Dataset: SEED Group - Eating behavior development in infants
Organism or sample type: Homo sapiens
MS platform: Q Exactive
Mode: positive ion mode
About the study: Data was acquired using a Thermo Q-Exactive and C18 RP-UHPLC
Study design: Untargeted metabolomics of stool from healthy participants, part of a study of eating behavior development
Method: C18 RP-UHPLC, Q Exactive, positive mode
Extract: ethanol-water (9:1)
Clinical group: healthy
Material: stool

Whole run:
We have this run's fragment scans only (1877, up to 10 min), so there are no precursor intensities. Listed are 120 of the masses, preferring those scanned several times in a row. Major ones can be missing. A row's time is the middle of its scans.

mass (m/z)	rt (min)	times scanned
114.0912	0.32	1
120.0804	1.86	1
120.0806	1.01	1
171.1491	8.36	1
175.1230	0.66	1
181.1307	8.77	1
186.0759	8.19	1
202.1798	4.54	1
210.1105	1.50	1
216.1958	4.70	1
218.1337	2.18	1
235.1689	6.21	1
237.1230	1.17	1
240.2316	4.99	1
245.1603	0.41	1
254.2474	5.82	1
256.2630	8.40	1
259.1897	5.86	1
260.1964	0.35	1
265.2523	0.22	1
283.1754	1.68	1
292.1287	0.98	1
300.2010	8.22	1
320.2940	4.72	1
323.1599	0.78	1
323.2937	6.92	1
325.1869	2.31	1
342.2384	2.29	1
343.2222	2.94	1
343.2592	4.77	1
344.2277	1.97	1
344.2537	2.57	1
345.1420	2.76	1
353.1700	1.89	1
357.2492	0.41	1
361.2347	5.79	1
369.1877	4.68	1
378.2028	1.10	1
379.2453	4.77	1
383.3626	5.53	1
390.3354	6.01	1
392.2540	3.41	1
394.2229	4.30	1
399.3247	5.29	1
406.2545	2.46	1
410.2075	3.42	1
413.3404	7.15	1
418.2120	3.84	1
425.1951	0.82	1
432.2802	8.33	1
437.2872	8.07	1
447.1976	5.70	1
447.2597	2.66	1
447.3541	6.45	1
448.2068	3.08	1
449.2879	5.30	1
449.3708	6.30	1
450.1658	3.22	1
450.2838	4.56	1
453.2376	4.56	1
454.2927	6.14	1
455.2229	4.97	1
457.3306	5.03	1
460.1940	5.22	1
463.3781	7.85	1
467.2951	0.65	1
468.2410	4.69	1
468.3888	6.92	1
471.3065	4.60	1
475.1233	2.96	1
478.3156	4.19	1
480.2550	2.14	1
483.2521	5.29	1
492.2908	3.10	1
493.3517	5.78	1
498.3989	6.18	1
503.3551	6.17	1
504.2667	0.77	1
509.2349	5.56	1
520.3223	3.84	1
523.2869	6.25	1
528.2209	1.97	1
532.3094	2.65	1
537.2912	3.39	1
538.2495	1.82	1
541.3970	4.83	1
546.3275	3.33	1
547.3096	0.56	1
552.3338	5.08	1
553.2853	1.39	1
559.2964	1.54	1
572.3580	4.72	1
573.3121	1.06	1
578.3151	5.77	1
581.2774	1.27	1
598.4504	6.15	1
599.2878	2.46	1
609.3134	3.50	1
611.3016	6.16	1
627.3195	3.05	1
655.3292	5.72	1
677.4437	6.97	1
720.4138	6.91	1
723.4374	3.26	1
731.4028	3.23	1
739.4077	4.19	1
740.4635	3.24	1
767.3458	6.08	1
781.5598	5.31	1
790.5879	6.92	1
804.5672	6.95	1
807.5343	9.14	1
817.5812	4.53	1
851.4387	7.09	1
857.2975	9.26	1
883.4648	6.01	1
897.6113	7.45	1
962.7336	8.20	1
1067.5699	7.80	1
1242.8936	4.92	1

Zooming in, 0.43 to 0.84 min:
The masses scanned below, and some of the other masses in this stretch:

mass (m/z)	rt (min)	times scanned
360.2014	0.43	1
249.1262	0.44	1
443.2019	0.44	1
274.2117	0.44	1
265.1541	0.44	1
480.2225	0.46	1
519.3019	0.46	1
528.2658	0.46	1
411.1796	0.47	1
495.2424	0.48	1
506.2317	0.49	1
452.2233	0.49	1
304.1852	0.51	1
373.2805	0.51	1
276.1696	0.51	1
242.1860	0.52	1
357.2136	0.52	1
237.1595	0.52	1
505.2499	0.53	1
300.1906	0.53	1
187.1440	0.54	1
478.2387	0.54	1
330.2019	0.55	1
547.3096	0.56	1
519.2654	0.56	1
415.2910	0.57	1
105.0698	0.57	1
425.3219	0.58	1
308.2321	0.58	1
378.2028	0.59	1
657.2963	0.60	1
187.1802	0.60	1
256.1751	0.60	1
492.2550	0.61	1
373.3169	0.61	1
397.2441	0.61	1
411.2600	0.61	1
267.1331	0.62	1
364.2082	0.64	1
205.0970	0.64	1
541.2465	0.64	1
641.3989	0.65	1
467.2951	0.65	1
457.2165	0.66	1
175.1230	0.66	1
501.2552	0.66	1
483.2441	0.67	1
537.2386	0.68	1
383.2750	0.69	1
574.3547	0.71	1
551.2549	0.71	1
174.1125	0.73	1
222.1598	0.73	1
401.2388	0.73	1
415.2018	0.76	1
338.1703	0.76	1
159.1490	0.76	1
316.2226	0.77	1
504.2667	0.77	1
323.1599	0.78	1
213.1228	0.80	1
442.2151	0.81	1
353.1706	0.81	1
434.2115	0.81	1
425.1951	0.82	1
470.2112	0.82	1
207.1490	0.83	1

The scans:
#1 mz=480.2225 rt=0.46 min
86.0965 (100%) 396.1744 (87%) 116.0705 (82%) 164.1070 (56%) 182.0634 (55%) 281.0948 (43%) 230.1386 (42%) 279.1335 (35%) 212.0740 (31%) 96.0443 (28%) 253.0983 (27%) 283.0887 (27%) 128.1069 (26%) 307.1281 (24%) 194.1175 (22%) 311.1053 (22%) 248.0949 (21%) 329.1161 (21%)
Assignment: By mass alone: 164.1070 C10H14NO+, 128.1069 C7H14NO+, 116.0705 C5H10NO2+, 96.0443 C5H6NO+, 86.0965 C5H12N+.

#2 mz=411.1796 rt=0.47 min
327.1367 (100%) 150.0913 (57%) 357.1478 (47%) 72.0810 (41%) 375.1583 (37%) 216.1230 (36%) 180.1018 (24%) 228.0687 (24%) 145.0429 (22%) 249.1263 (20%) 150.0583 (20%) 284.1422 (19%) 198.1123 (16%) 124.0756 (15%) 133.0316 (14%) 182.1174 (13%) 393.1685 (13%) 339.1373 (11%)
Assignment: C16H31N2O8S+; most likely C16H30N2O8S as [M+H]+. No structure assigned.
Ranked candidates for C16H30N2O8S [M+H]+: 0.09 CSCCC(NC(=O)C(NCC(=O)C(O)C(O)C(O)CO)C(C)C)C(=O)O (in silico); 0.04 CSCCC(NC(=O)C(NCC1(O)OCC(O)C(O)C1O)C(C)C)C(=O)O (in silico); 0.87 other

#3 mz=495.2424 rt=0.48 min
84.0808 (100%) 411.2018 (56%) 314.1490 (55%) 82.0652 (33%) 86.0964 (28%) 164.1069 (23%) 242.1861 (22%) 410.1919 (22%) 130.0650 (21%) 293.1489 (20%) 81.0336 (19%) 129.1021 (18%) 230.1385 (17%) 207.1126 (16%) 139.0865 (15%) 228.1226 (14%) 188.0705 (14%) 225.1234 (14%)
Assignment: Ion formula probably C23H35N4O8+. A better scan would help confirm this.

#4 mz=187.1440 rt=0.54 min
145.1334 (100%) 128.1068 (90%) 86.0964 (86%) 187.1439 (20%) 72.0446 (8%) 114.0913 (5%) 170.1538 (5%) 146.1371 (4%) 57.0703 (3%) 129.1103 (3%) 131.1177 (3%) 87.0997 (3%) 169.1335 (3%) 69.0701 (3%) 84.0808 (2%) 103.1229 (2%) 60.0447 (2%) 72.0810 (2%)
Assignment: Peaks explained: 145.1334 C7H17N2O+, 131.1177 C6H15N2O+, 128.1068 C7H14NO+, 114.0913 C6H12NO+, 86.0964 C5H12N+, 72.0446 C3H6NO+. Putatively N-(5-acetamidopentyl)acetamide (C9H18N2O2, [M+H]+): CC(=O)NCCCCCNC(C)=O

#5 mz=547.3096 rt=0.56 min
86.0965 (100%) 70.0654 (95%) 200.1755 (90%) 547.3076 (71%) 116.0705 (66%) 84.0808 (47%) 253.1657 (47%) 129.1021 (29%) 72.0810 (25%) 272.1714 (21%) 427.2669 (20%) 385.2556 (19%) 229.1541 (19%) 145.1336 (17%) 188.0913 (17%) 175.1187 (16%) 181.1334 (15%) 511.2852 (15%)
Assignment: Precursor loses C6H10O5 to 385.2556. By mass alone: 129.1021 C6H13N2O+, 116.0705 C5H10NO2+, 86.0965 C5H12N+, 84.0808 C5H10N+, 70.0654 C4H8N+.

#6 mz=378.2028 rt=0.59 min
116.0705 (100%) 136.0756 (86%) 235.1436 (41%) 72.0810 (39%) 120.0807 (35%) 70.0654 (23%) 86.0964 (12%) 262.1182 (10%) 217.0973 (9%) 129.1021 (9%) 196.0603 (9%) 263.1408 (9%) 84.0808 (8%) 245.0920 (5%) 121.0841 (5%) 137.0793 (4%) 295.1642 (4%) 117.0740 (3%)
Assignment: Fragment formulas: 235.1436 C13H19N2O2+, 136.0756 C8H10NO+, 116.0705 C5H10NO2+, 72.0810 C4H10N+. C19H28N3O5+; most likely C19H27N3O5 as [M+H]+. No structure assigned.
Ranked candidates for C19H27N3O5 [M+H]+: 0.27 Val-Tyr-Pro, CC(C)C(N)C(=O)NC(Cc1ccc(O)cc1)C(=O)N1CCCC1C(=O)O; 0.20 Tyr-Val-Pro, CC(C)C(NC(=O)C(N)Cc1ccc(O)cc1)C(=O)N1CCCC1C(=O)O; 0.53 other

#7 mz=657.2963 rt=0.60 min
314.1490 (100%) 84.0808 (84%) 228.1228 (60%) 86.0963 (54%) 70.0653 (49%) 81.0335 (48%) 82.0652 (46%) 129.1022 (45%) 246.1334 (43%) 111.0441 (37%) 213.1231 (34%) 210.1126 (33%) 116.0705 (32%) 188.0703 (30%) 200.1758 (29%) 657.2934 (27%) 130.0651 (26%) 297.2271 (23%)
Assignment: Formula candidates: C29H45N4O13+, score 0.08. By mass alone: 86.0963 C5H12N+, 84.0808 C5H10N+, 82.0652 C5H8N+, 81.0335 C5H5O+, 70.0653 C4H8N+.

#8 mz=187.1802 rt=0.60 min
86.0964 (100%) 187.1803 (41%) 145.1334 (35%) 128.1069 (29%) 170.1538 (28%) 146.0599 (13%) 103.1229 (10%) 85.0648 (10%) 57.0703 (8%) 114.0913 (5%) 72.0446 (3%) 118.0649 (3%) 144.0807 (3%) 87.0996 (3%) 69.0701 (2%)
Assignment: Assigned ions: 170.1538 C10H20NO+, 145.1334 C7H17N2O+, 128.1069 C7H14NO+, 86.0964 C5H12N+. Ion formula C10H23N2O+; adduct and structure open.

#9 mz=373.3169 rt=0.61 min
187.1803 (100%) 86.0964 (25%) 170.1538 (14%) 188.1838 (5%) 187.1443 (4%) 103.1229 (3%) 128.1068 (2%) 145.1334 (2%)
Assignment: Formula candidates: C19H41N4O3+, score 0.65. The first would be C19H40N4O3 as [M+H]+. If C19H41N4O3+: peaks explained: 187.1803 C10H23N2O+, 86.0964 C5H12N+.

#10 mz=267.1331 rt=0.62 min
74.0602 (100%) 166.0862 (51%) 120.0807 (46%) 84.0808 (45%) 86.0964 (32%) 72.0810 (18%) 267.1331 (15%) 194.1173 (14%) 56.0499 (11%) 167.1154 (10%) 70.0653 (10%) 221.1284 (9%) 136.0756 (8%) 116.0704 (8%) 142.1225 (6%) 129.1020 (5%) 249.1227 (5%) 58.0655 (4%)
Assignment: [M+H]+ of C13H18N2O4. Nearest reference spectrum H-Thr-Phe-OH, OC(=O)C(Cc1ccccc1)NC(=O)C(N)C(C)O; the fit is partial, so an isomer is as likely.

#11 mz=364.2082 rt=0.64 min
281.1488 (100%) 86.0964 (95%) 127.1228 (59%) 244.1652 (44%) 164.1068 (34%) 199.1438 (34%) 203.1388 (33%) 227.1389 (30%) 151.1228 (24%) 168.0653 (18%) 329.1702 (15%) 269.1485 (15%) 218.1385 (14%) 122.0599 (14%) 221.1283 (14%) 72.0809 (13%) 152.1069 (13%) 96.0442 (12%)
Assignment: Assigned product ions: 281.1488 C14H21N2O4+, 86.0964 C5H12N+. Ion formula probably C15H30N3O7+.

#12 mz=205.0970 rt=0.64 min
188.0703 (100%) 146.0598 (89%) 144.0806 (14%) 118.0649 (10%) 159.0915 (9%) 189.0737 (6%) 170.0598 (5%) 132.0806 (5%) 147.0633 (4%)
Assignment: [M+H]+ of Tryptophan (C11H12N2O2); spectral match. NC(Cc1c[nH]c2ccccc12)C(=O)O Alternative with the same formula: O=C(O)CNCc1c[nH]c2ccccc12.

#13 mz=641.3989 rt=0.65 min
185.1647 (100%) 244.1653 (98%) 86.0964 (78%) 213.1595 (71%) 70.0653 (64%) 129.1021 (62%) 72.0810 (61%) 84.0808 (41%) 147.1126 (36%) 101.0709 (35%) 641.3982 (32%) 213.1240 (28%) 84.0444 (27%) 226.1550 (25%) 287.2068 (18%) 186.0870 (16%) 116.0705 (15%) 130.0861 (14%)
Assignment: By mass alone: 129.1021 C6H13N2O+, 86.0964 C5H12N+, 84.0808 C5H10N+, 72.0810 C4H10N+, 70.0653 C4H8N+.

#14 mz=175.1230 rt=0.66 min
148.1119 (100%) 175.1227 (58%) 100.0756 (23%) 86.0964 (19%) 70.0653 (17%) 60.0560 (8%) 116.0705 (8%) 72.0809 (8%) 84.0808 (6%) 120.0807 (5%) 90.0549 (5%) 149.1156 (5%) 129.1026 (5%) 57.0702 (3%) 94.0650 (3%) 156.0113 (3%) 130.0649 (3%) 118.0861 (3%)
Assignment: C11H15N2+; most likely C11H14N2 as [M+H]+. No structure assigned. A better scan would help confirm this.

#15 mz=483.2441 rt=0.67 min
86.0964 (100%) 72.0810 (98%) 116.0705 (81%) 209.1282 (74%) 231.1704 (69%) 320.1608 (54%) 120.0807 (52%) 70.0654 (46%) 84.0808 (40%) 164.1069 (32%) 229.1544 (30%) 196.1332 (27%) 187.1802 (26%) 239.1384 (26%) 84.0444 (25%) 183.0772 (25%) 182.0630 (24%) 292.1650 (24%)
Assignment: Fragment formulas: 209.1282 C11H17N2O2+, 116.0705 C5H10NO2+, 86.0964 C5H12N+, 72.0810 C4H10N+. Ion formula probably C22H35N4O8+.

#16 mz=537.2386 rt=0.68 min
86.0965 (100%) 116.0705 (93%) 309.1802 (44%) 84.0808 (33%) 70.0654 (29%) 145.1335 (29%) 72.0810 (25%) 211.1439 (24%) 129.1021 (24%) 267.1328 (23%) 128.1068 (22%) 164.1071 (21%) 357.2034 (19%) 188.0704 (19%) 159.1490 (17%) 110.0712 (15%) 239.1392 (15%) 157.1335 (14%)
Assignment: Formula candidates: C33H33N2O5+, score 0.10; C21H37N4O12+, score 0.10. By mass alone: 145.1335 C7H17N2O+, 116.0705 C5H10NO2+, 86.0965 C5H12N+, 84.0808 C5H10N+, 70.0654 C4H8N+.

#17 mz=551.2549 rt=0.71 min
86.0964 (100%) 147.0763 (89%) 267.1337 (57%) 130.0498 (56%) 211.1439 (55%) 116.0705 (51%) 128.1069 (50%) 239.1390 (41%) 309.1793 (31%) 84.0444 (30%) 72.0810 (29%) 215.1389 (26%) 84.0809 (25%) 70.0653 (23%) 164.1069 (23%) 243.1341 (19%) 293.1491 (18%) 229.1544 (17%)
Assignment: Formula candidates: C22H39N4O12+, score 0.24. By mass alone: 147.0763 C5H11N2O3+, 130.0498 C5H8NO3+, 128.1069 C7H14NO+, 116.0705 C5H10NO2+, 86.0964 C5H12N+.

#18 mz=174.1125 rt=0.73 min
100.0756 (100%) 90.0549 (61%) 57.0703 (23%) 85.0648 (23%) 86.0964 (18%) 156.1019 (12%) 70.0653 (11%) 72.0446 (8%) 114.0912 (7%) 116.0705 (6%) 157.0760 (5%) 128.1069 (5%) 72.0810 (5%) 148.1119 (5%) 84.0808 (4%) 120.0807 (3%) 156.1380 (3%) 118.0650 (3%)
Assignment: C8H16NO3+; most likely C8H15NO3 as [M+H]+. No structure assigned.

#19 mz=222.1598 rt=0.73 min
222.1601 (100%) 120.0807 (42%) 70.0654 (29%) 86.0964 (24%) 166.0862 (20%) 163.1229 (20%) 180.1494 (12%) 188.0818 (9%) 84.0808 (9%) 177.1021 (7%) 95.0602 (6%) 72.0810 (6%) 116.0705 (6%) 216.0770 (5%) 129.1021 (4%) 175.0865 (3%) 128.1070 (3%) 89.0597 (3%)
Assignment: Ion formula probably C12H20N3O+.

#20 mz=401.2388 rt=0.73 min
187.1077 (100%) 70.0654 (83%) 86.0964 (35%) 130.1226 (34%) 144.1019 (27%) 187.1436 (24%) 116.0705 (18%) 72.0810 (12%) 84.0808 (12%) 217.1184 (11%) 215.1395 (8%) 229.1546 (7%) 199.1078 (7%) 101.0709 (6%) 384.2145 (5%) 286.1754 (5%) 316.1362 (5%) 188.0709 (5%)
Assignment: Assigned product ions: 187.1077 C8H15N2O3+, 130.1226 C7H16NO+, 86.0964 C5H12N+, 70.0654 C4H8N+. C18H33N4O6+; most likely C18H32N4O6 as [M+H]+. No structure assigned.

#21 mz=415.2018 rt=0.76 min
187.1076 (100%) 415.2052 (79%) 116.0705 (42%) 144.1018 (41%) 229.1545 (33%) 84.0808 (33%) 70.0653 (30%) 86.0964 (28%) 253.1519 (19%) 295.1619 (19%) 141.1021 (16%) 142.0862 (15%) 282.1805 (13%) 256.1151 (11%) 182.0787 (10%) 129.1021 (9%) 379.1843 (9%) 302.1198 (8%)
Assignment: By mass alone: 144.1018 C7H14NO2+, 116.0705 C5H10NO2+, 86.0964 C5H12N+, 84.0808 C5H10N+, 70.0653 C4H8N+.

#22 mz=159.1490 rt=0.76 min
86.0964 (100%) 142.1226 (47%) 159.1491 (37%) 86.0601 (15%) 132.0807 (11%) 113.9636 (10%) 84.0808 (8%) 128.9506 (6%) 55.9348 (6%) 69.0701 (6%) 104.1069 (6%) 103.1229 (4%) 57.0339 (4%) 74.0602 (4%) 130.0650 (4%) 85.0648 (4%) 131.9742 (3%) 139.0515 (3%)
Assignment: Neutral losses: H3N (ammonia) to 142.1226. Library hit: C3:0 Cadaverine; C8H18N2O; [M+H]+; CCC(=O)NCCCCCN.

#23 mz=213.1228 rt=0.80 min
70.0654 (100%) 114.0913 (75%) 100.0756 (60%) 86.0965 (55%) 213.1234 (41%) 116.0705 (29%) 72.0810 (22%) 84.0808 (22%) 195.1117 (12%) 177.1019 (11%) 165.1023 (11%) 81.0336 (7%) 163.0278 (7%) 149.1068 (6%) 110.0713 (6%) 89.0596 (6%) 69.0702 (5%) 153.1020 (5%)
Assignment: Ion formula C10H17N2O3+; adduct and structure open.

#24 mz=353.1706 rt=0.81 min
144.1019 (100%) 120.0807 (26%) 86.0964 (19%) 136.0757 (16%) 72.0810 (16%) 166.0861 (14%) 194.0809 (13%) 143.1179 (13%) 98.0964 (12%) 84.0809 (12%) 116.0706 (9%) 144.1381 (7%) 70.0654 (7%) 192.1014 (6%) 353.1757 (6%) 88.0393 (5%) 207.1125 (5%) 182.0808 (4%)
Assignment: C17H25N2O6+; most likely C17H24N2O6 as [M+H]+. No structure assigned.

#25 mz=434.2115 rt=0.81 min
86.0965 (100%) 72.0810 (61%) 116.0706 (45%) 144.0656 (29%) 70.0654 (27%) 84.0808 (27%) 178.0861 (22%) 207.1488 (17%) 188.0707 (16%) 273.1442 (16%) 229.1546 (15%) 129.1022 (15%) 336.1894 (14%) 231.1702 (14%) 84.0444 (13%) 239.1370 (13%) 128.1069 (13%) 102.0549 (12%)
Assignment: C21H29N4O6+; most likely C21H28N4O6 as [M+H]+. No structure assigned. The selected precursor is its M+1 isotope peak.

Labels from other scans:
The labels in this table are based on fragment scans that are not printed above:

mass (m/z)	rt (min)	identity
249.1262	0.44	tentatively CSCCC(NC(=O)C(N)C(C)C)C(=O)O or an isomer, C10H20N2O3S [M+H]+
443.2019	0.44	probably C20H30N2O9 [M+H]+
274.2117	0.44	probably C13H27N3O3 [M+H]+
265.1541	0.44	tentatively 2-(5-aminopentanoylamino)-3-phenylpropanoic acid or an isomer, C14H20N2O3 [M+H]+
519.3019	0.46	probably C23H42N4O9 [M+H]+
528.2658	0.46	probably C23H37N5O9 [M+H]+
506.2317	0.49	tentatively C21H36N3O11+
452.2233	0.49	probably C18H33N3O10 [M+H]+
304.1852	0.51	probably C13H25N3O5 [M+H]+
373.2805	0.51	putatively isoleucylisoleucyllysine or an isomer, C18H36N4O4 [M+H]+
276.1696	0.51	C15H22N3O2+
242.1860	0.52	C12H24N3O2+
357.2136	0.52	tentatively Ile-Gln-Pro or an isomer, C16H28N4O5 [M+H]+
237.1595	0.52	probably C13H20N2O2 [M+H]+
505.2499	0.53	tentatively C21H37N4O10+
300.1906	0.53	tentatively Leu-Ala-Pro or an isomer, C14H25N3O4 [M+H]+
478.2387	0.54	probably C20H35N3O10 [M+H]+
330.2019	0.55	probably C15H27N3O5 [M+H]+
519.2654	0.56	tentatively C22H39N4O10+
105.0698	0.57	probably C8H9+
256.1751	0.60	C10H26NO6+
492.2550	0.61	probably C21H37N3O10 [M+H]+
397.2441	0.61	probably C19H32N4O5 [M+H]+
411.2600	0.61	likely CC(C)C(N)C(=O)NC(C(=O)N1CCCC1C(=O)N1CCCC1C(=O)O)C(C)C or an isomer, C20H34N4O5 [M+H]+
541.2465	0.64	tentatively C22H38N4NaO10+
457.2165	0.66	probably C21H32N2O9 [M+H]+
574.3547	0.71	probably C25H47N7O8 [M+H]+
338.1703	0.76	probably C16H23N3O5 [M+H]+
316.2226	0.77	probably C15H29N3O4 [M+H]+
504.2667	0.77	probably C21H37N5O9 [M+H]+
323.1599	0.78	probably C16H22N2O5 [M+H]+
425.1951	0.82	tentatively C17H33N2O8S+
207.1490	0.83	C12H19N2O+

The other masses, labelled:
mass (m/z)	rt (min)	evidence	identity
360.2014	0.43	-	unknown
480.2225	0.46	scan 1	unknown
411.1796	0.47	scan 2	probably C16H30N2O8S [M+H]+
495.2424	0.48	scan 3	tentatively C23H35N4O8+
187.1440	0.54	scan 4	putatively N-(5-acetamidopentyl)acetamide, C9H18N2O2 [M+H]+
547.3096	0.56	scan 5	unknown
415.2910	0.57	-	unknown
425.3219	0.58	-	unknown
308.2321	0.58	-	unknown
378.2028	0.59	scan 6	probably C19H27N3O5 [M+H]+
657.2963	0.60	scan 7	unknown
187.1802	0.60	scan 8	C10H23N2O+
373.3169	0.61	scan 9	unknown
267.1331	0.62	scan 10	tentatively H-Thr-Phe-OH or an isomer, C13H18N2O4 [M+H]+
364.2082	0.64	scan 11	tentatively C15H30N3O7+
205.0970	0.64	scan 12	putatively Tryptophan or an isomer, C11H12N2O2 [M+H]+
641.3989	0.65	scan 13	unknown
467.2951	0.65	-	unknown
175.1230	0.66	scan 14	probably C11H14N2 [M+H]+
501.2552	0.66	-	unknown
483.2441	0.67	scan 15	tentatively C22H35N4O8+
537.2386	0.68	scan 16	unknown
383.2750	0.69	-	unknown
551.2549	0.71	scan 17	unknown
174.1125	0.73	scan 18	probably C8H15NO3 [M+H]+
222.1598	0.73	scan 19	tentatively C12H20N3O+
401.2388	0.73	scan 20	probably C18H32N4O6 [M+H]+
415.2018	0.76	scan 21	unknown
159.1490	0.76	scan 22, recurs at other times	putatively C3:0 Cadaverine, C8H18N2O [M+H]+ (perhaps background, or a peak's tail)
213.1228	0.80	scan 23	C10H17N2O3+
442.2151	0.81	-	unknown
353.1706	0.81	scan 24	probably C17H24N2O6 [M+H]+
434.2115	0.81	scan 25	perhaps an isotope peak of C21H29N4O6+
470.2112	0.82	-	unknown